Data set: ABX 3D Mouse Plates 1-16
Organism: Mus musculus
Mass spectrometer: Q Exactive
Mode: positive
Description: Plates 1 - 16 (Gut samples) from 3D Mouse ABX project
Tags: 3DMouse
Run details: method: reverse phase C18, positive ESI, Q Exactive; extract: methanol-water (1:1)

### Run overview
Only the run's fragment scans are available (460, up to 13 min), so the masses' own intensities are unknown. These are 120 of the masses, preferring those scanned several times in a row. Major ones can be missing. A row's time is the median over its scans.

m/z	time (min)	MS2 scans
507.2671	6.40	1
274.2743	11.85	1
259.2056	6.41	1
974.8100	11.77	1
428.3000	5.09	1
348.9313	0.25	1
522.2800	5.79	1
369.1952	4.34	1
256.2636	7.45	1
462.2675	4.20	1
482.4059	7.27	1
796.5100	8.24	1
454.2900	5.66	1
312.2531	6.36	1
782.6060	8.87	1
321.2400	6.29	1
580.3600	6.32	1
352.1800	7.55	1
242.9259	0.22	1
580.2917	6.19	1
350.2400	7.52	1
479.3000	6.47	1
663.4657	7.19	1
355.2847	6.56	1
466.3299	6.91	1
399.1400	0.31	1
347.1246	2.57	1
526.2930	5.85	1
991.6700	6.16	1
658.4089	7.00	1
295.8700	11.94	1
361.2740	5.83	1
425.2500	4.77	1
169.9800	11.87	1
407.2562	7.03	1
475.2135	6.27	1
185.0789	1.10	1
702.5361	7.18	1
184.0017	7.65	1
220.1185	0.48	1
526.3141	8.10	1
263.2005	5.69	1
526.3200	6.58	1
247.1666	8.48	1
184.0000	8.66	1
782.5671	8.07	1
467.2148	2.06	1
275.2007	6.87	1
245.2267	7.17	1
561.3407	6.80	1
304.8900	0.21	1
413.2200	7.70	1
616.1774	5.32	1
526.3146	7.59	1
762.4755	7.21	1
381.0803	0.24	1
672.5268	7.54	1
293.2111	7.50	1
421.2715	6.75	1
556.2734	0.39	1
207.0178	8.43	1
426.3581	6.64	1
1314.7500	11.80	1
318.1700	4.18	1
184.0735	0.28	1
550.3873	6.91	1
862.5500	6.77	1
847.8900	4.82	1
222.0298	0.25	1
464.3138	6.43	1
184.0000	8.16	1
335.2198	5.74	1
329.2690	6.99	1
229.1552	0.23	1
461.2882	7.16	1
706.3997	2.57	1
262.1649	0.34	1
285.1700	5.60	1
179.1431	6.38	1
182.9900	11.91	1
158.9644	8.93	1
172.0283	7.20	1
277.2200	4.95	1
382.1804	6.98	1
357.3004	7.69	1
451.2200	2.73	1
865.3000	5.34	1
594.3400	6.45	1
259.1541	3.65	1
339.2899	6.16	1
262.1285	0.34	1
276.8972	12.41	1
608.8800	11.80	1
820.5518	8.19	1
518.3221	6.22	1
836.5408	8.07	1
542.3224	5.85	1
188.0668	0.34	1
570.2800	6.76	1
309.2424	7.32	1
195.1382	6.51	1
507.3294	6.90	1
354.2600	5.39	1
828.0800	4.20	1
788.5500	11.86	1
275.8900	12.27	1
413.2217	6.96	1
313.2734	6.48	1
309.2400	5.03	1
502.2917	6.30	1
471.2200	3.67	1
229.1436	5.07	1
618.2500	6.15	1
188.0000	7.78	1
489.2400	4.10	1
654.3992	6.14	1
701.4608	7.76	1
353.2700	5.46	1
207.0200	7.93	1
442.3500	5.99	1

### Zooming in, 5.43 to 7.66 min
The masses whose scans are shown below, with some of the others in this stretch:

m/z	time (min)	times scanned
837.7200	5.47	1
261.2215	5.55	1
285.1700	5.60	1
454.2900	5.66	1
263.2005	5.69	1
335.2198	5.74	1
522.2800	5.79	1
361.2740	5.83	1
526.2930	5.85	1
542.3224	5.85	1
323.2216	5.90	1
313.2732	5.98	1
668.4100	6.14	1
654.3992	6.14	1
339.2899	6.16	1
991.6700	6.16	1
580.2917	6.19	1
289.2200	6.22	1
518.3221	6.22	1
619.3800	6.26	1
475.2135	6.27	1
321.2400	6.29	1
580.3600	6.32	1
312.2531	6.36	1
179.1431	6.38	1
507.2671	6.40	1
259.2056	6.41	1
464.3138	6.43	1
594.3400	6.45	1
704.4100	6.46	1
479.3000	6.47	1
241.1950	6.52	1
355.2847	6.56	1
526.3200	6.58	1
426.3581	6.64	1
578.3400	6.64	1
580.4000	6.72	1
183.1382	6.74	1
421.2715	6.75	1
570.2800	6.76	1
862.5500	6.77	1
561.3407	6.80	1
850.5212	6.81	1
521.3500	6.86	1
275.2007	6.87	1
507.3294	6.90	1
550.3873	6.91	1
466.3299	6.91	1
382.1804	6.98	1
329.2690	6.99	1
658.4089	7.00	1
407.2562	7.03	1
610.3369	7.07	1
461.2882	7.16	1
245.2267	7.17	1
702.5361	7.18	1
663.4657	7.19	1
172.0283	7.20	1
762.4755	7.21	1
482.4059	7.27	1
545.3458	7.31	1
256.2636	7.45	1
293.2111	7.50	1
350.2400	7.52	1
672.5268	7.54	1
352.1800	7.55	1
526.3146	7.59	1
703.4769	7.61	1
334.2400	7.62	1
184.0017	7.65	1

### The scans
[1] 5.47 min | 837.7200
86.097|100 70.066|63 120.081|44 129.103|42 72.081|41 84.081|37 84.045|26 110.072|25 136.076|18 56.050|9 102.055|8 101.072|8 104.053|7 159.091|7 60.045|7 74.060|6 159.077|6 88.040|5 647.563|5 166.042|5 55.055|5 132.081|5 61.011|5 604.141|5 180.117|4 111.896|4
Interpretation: By mass alone: 159.077 C6H11N2O3+, 136.076 C8H10NO+, 129.103 C6H13N2O+, 120.081 C8H10N+, 110.072 C5H8N3+, 102.055 C4H8NO2+, 101.072 C4H9N2O+, 88.040 C3H6NO2+, 86.097 C5H12N+, 84.081 C5H10N+, 84.045 C4H6NO+, 74.060 C3H8NO+, 72.081 C4H10N+, 70.066 C4H8N+, 60.045 C2H6NO+, 56.050 C3H6N+, 55.055 C4H7+. No confident formula. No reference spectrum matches.

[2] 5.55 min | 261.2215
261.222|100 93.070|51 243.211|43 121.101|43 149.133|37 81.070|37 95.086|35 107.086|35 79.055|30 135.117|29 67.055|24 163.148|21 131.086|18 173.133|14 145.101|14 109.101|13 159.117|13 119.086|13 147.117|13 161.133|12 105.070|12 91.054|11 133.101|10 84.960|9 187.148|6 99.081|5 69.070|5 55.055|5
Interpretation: Tentatively the lipid FA 18:3 (C18H30O2, [M+H-H2O]+). Estimated probability 0.54.
Fragment ions: m/z 55.055 C4H7+; m/z 67.055 C5H7+; m/z 69.070 C5H9+; m/z 79.055 C6H7+; m/z 81.070 C6H9+; m/z 91.054 C7H7+; m/z 93.070 C7H9+; m/z 95.086 C7H11+; m/z 99.081 C6H11O+; m/z 105.070 C8H9+; m/z 107.086 C8H11+; m/z 109.101 C8H13+; m/z 119.086 C9H11+; m/z 121.101 C9H13+; m/z 131.086 C10H11+; m/z 133.101 C10H13+; m/z 135.117 C10H15+; m/z 145.101 C11H13+; m/z 147.117 C11H15+; m/z 149.133 C11H17+; m/z 159.117 C12H15+; m/z 161.133 C12H17+; m/z 163.148 C12H19+ (C6H10O lost); m/z 173.133 C13H17+ (C5H12O lost); m/z 187.148 C14H19+ (C4H10O lost); m/z 243.211 C18H27+ (H2O lost); m/z 261.222 C18H29O+ precursor

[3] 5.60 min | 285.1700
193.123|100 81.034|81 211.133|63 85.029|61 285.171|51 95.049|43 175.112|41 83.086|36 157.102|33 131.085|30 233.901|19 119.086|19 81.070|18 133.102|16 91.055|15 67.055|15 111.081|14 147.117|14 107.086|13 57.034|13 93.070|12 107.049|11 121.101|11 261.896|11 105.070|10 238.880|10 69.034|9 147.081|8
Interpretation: C15H25O5+; most likely C15H24O5 as [M+H]+. No structure assigned. Estimated probability 0.71.
Fragment ions: m/z 57.034 C3H5O+; m/z 67.055 C5H7+; m/z 69.034 C4H5O+; m/z 81.034 C5H5O+; m/z 81.070 C6H9+; m/z 83.086 C6H11+; m/z 85.029 C4H5O2+; m/z 91.055 C7H7+; m/z 93.070 C7H9+; m/z 95.049 C6H7O+; m/z 105.070 C8H9+; m/z 107.049 C7H7O+; m/z 107.086 C8H11+; m/z 111.081 C7H11O+; m/z 119.086 C9H11+; m/z 121.101 C9H13+; m/z 131.085 C10H11+; m/z 133.102 C10H13+; m/z 147.081 C10H11O+; m/z 147.117 C11H15+; m/z 157.102 C12H13+; m/z 175.112 C12H15O+; m/z 193.123 C12H17O2+ (C3H8O3 lost); m/z 211.133 C12H19O3+ (C3H6O2 lost); m/z 285.171 C15H25O5+ precursor
Ranked candidates for C15H24O5 [M+H]+: O=C(CCCCCCCc1ccco1)OCC(O)CO (in silico) 0.11; CCC=CCC1C(=O)CCC1CC(=O)OCC(O)CO 0.10; none of these 0.79

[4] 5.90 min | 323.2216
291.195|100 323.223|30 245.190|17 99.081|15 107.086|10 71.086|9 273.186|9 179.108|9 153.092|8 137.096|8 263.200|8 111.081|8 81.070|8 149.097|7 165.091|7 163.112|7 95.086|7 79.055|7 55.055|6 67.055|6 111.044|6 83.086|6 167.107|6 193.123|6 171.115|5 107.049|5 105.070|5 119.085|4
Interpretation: C19H31O4+; most likely C19H30O4 as [M+H]+. No structure assigned. Estimated probability 0.79.
Fragment ions: m/z 55.055 C4H7+; m/z 67.055 C5H7+; m/z 71.086 C5H11+; m/z 79.055 C6H7+; m/z 81.070 C6H9+; m/z 83.086 C6H11+; m/z 95.086 C7H11+; m/z 99.081 C6H11O+; m/z 105.070 C8H9+; m/z 107.049 C7H7O+; m/z 107.086 C8H11+; m/z 111.044 C6H7O2+; m/z 111.081 C7H11O+; m/z 119.085 C9H11+; m/z 137.096 C9H13O+; m/z 149.097 C10H13O+; m/z 153.092 C9H13O2+; m/z 163.112 C11H15O+; m/z 165.091 C10H13O2+; m/z 167.107 C10H15O2+; m/z 179.108 C11H15O2+; m/z 193.123 C12H17O2+; m/z 245.190 C17H25O+ (C2H6O3 lost); m/z 263.200 C17H27O2+ (C2H4O2 lost); m/z 273.186 C18H25O2+; m/z 291.195 C18H27O3+ (CH4O lost); m/z 323.223 C19H31O4+ precursor

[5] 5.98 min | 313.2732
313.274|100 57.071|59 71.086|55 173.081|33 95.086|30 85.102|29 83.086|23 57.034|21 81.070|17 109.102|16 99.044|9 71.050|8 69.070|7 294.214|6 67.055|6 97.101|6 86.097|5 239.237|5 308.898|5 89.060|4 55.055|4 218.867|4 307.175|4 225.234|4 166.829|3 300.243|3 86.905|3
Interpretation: Likely the lipid MG 16:0 (C19H38O4, [M+H-H2O]+). Estimated probability 0.81.
Fragment ions: m/z 55.055 C4H7+; m/z 57.034 C3H5O+; m/z 57.071 C4H9+; m/z 67.055 C5H7+; m/z 69.070 C5H9+; m/z 71.050 C4H7O+; m/z 71.086 C5H11+; m/z 81.070 C6H9+; m/z 83.086 C6H11+; m/z 85.102 C6H13+; m/z 95.086 C7H11+; m/z 97.101 C7H13+; m/z 99.044 C5H7O2+; m/z 109.102 C8H13+; m/z 239.237 C16H31O+ (C3H6O2 lost); m/z 313.274 C19H37O3+ precursor

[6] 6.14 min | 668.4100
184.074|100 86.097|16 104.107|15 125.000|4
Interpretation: By mass alone: 104.107 C5H14NO+, 86.097 C5H12N+. No confident formula. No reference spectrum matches.

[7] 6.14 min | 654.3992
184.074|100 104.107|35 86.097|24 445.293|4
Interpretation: Best ion formula, uncertain: C31H61NO11P+. Another ion of the same compound would help confirm this. Estimated probability 0.87.
Fragment ions: m/z 86.097 C5H12N+; m/z 104.107 C5H14NO+; m/z 184.074 C5H15NO4P+; m/z 445.293 C20H46O8P+

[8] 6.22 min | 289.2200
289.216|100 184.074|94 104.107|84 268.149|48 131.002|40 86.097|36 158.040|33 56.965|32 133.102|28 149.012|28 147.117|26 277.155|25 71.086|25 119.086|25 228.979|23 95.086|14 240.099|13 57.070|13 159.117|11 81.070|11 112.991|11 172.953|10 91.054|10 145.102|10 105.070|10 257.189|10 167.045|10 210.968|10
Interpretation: By mass alone: 104.107 C5H14NO+, 86.097 C5H12N+, 81.070 C6H9+, 71.086 C5H11+, 57.070 C4H9+. No confident formula. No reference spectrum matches.

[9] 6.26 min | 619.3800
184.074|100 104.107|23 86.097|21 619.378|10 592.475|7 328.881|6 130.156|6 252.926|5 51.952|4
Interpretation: By mass alone: 104.107 C5H14NO+, 86.097 C5H12N+. No confident formula. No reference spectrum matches.

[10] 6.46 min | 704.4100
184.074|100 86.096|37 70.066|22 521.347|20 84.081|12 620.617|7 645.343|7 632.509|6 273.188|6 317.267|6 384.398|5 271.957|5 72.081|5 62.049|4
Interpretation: Best ion formula, uncertain: C35H63NO11P+.
Fragment ions: m/z 70.066 C4H8N+; m/z 72.081 C4H10N+; m/z 84.081 C5H10N+; m/z 86.096 C5H12N+; m/z 184.074 C5H15NO4P+; m/z 521.347 C30H49O7+; m/z 645.343 C32H54O11P+ (C3H9N lost)

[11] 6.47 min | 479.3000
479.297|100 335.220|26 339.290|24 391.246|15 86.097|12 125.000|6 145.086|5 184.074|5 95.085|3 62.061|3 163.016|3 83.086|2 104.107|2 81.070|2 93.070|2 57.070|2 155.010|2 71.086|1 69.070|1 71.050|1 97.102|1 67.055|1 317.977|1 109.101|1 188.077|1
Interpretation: By mass alone: 104.107 C5H14NO+, 97.102 C7H13+, 95.085 C7H11+, 93.070 C7H9+, 86.097 C5H12N+, 83.086 C6H11+, 81.070 C6H9+, 71.086 C5H11+, 71.050 C4H7O+, 69.070 C5H9+, 67.055 C5H7+, 62.061 C2H8NO+, 57.070 C4H9+. No confident formula. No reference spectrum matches.

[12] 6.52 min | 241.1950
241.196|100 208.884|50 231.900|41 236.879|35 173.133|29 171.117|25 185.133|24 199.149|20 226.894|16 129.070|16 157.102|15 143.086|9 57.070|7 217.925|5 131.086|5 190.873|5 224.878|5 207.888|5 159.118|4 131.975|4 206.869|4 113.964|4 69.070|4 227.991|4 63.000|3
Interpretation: Ion formula C18H25+; adduct and structure open. Estimated probability 0.99.
Fragment ions: m/z 57.070 C4H9+; m/z 69.070 C5H9+; m/z 129.070 C10H9+; m/z 131.086 C10H11+; m/z 143.086 C11H11+ (C7H14 lost); m/z 157.102 C12H13+ (C6H12 lost); m/z 171.117 C13H15+ (C5H10 lost); m/z 173.133 C13H17+ (C5H8 lost); m/z 185.133 C14H17+ (C4H8 lost); m/z 199.149 C15H19+ (C3H6 lost); m/z 241.196 C18H25+ precursor

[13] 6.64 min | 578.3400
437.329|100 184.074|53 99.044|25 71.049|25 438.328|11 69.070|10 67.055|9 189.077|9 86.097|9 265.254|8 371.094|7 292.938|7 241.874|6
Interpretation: By mass alone: 99.044 C5H7O2+, 86.097 C5H12N+, 71.049 C4H7O+, 69.070 C5H9+, 67.055 C5H7+. No confident formula. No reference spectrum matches.

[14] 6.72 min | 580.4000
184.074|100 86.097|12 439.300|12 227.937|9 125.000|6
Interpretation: Likely the lipid PC 21:0 (C29H58NO8P, [M+H]+). Estimated probability 0.72.
Fragment ions: m/z 86.097 C5H12N+; m/z 125.000 C2H6O4P+; m/z 184.074 C5H15NO4P+

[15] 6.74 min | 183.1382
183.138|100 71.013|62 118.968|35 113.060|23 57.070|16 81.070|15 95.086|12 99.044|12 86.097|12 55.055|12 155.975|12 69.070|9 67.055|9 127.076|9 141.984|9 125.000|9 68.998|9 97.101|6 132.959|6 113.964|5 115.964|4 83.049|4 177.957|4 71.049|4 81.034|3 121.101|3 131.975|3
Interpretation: Precursor loses C4H8 to 127.076. By mass alone: 127.076 C7H11O2+, 121.101 C9H13+, 113.060 C6H9O2+, 99.044 C5H7O2+, 97.101 C7H13+, 95.086 C7H11+, 83.049 C5H7O+, 81.070 C6H9+, 81.034 C5H5O+, 71.049 C4H7O+, 71.013 C3H3O2+, 69.070 C5H9+, 67.055 C5H7+, 57.070 C4H9+, 55.055 C4H7+. No confident formula. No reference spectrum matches.

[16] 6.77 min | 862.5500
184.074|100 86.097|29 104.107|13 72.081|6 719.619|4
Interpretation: By mass alone: 104.107 C5H14NO+, 86.097 C5H12N+, 72.081 C4H10N+. No confident formula. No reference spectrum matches.

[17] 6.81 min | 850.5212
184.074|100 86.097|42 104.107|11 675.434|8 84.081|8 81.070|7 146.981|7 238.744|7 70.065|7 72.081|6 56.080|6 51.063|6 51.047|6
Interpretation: Best ion formula, uncertain: C44H78NNaO11P+. Estimated probability 0.69.
Fragment ions: m/z 70.065 C4H8N+; m/z 72.081 C4H10N+; m/z 81.070 C6H9+; m/z 84.081 C5H10N+; m/z 86.097 C5H12N+; m/z 104.107 C5H14NO+

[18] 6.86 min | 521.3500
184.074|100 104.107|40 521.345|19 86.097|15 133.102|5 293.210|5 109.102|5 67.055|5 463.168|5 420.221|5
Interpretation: By mass alone: 133.102 C10H13+, 104.107 C5H14NO+, 86.097 C5H12N+. No confident formula. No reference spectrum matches.

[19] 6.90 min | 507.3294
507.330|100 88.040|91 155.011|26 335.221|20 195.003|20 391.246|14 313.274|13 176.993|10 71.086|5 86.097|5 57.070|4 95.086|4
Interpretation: Best ion formula, uncertain: C27H48NaO7+. Another ion of the same compound would help confirm this.

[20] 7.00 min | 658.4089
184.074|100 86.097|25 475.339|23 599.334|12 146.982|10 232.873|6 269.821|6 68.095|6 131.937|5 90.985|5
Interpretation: Precursor loses C3H9N to 599.334. By mass alone: 86.097 C5H12N+. No confident formula. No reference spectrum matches.

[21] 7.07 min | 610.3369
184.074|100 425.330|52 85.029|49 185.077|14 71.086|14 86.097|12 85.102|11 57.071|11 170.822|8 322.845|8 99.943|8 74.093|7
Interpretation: Tentatively the lipid PS 22:1;O (C28H52NO11P, [M+H]+). Estimated probability 0.89.
Fragment ions: m/z 57.071 C4H9+; m/z 71.086 C5H11+; m/z 85.029 C4H5O2+; m/z 85.102 C6H13+; m/z 86.097 C5H12N+; m/z 184.074 C5H15NO4P+

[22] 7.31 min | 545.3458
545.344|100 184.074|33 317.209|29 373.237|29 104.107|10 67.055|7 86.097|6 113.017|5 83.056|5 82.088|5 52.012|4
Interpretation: By mass alone: 104.107 C5H14NO+, 86.097 C5H12N+, 67.055 C5H7+. No confident formula. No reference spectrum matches.

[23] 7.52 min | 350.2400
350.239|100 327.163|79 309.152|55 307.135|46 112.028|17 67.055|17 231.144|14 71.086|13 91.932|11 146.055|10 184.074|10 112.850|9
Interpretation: By mass alone: 71.086 C5H11+, 67.055 C5H7+. No confident formula. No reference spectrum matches.

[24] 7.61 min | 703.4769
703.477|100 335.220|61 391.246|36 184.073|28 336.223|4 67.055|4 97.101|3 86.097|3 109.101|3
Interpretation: By mass alone: 97.101 C7H13+, 67.055 C5H7+. No confident formula. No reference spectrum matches.

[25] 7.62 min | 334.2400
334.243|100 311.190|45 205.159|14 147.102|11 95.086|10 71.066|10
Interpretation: By mass alone: 147.102 C7H15O3+, 95.086 C7H11+. No confident formula. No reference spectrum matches.

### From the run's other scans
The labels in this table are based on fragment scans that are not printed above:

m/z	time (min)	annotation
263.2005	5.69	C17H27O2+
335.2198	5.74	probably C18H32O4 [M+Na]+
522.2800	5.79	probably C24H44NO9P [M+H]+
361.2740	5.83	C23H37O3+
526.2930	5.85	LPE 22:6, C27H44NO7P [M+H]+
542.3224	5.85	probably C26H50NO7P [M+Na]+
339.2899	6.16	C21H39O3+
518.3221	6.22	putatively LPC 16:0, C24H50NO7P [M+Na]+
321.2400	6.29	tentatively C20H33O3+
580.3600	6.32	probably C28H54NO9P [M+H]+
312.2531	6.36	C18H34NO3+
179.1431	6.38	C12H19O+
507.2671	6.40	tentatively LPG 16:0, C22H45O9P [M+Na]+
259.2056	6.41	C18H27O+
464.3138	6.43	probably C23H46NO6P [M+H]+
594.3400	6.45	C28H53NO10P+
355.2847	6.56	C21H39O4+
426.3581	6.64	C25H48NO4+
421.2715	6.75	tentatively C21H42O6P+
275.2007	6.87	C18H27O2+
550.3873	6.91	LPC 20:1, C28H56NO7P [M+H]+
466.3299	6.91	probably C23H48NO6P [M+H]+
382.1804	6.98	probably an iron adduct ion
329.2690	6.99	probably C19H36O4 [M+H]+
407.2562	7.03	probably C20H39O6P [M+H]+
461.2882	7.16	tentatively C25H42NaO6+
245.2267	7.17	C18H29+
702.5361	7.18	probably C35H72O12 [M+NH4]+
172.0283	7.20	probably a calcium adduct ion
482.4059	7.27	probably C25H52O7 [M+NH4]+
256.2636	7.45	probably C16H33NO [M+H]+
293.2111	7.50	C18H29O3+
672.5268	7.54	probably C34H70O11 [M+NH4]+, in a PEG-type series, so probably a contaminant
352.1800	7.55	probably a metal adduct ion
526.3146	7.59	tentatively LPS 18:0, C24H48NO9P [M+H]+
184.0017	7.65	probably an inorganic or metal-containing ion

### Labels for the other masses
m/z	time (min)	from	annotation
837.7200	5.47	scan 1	not assigned
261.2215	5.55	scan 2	tentatively FA 18:3, C18H30O2 [M+H-H2O]+
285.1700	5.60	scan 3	probably C15H24O5 [M+H]+
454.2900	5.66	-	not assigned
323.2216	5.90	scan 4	probably C19H30O4 [M+H]+
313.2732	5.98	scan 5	likely MG 16:0, C19H38O4 [M+H-H2O]+
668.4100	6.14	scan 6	not assigned
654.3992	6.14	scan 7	tentatively C31H61NO11P+
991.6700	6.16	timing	probably [2M+H]+ of the molecule that gives 518.3221 (putatively LPC 16:0)
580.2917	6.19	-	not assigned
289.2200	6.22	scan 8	not assigned
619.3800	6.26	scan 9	not assigned
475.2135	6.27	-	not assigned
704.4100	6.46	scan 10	tentatively C35H63NO11P+
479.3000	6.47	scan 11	not assigned
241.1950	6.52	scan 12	C18H25+
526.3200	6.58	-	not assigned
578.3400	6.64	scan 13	not assigned
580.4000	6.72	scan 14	likely PC 21:0, C29H58NO8P [M+H]+
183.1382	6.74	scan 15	not assigned
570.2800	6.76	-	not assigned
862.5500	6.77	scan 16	not assigned
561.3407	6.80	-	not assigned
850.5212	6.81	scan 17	tentatively C44H78NNaO11P+
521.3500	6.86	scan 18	not assigned
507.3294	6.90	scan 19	tentatively C27H48NaO7+
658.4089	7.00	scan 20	not assigned
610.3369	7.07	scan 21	tentatively PS 22:1;O, C28H52NO11P [M+H]+
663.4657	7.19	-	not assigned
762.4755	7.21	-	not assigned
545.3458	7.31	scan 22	not assigned
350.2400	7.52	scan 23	not assigned
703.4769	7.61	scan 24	not assigned
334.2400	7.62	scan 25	not assigned

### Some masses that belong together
- At 6.22 min, 2 masses probably come from one molecule, putatively LPC 16:0 (C24H50NO7P): 518.3221 [M+Na]+ and 991.6700 [2M+H]+.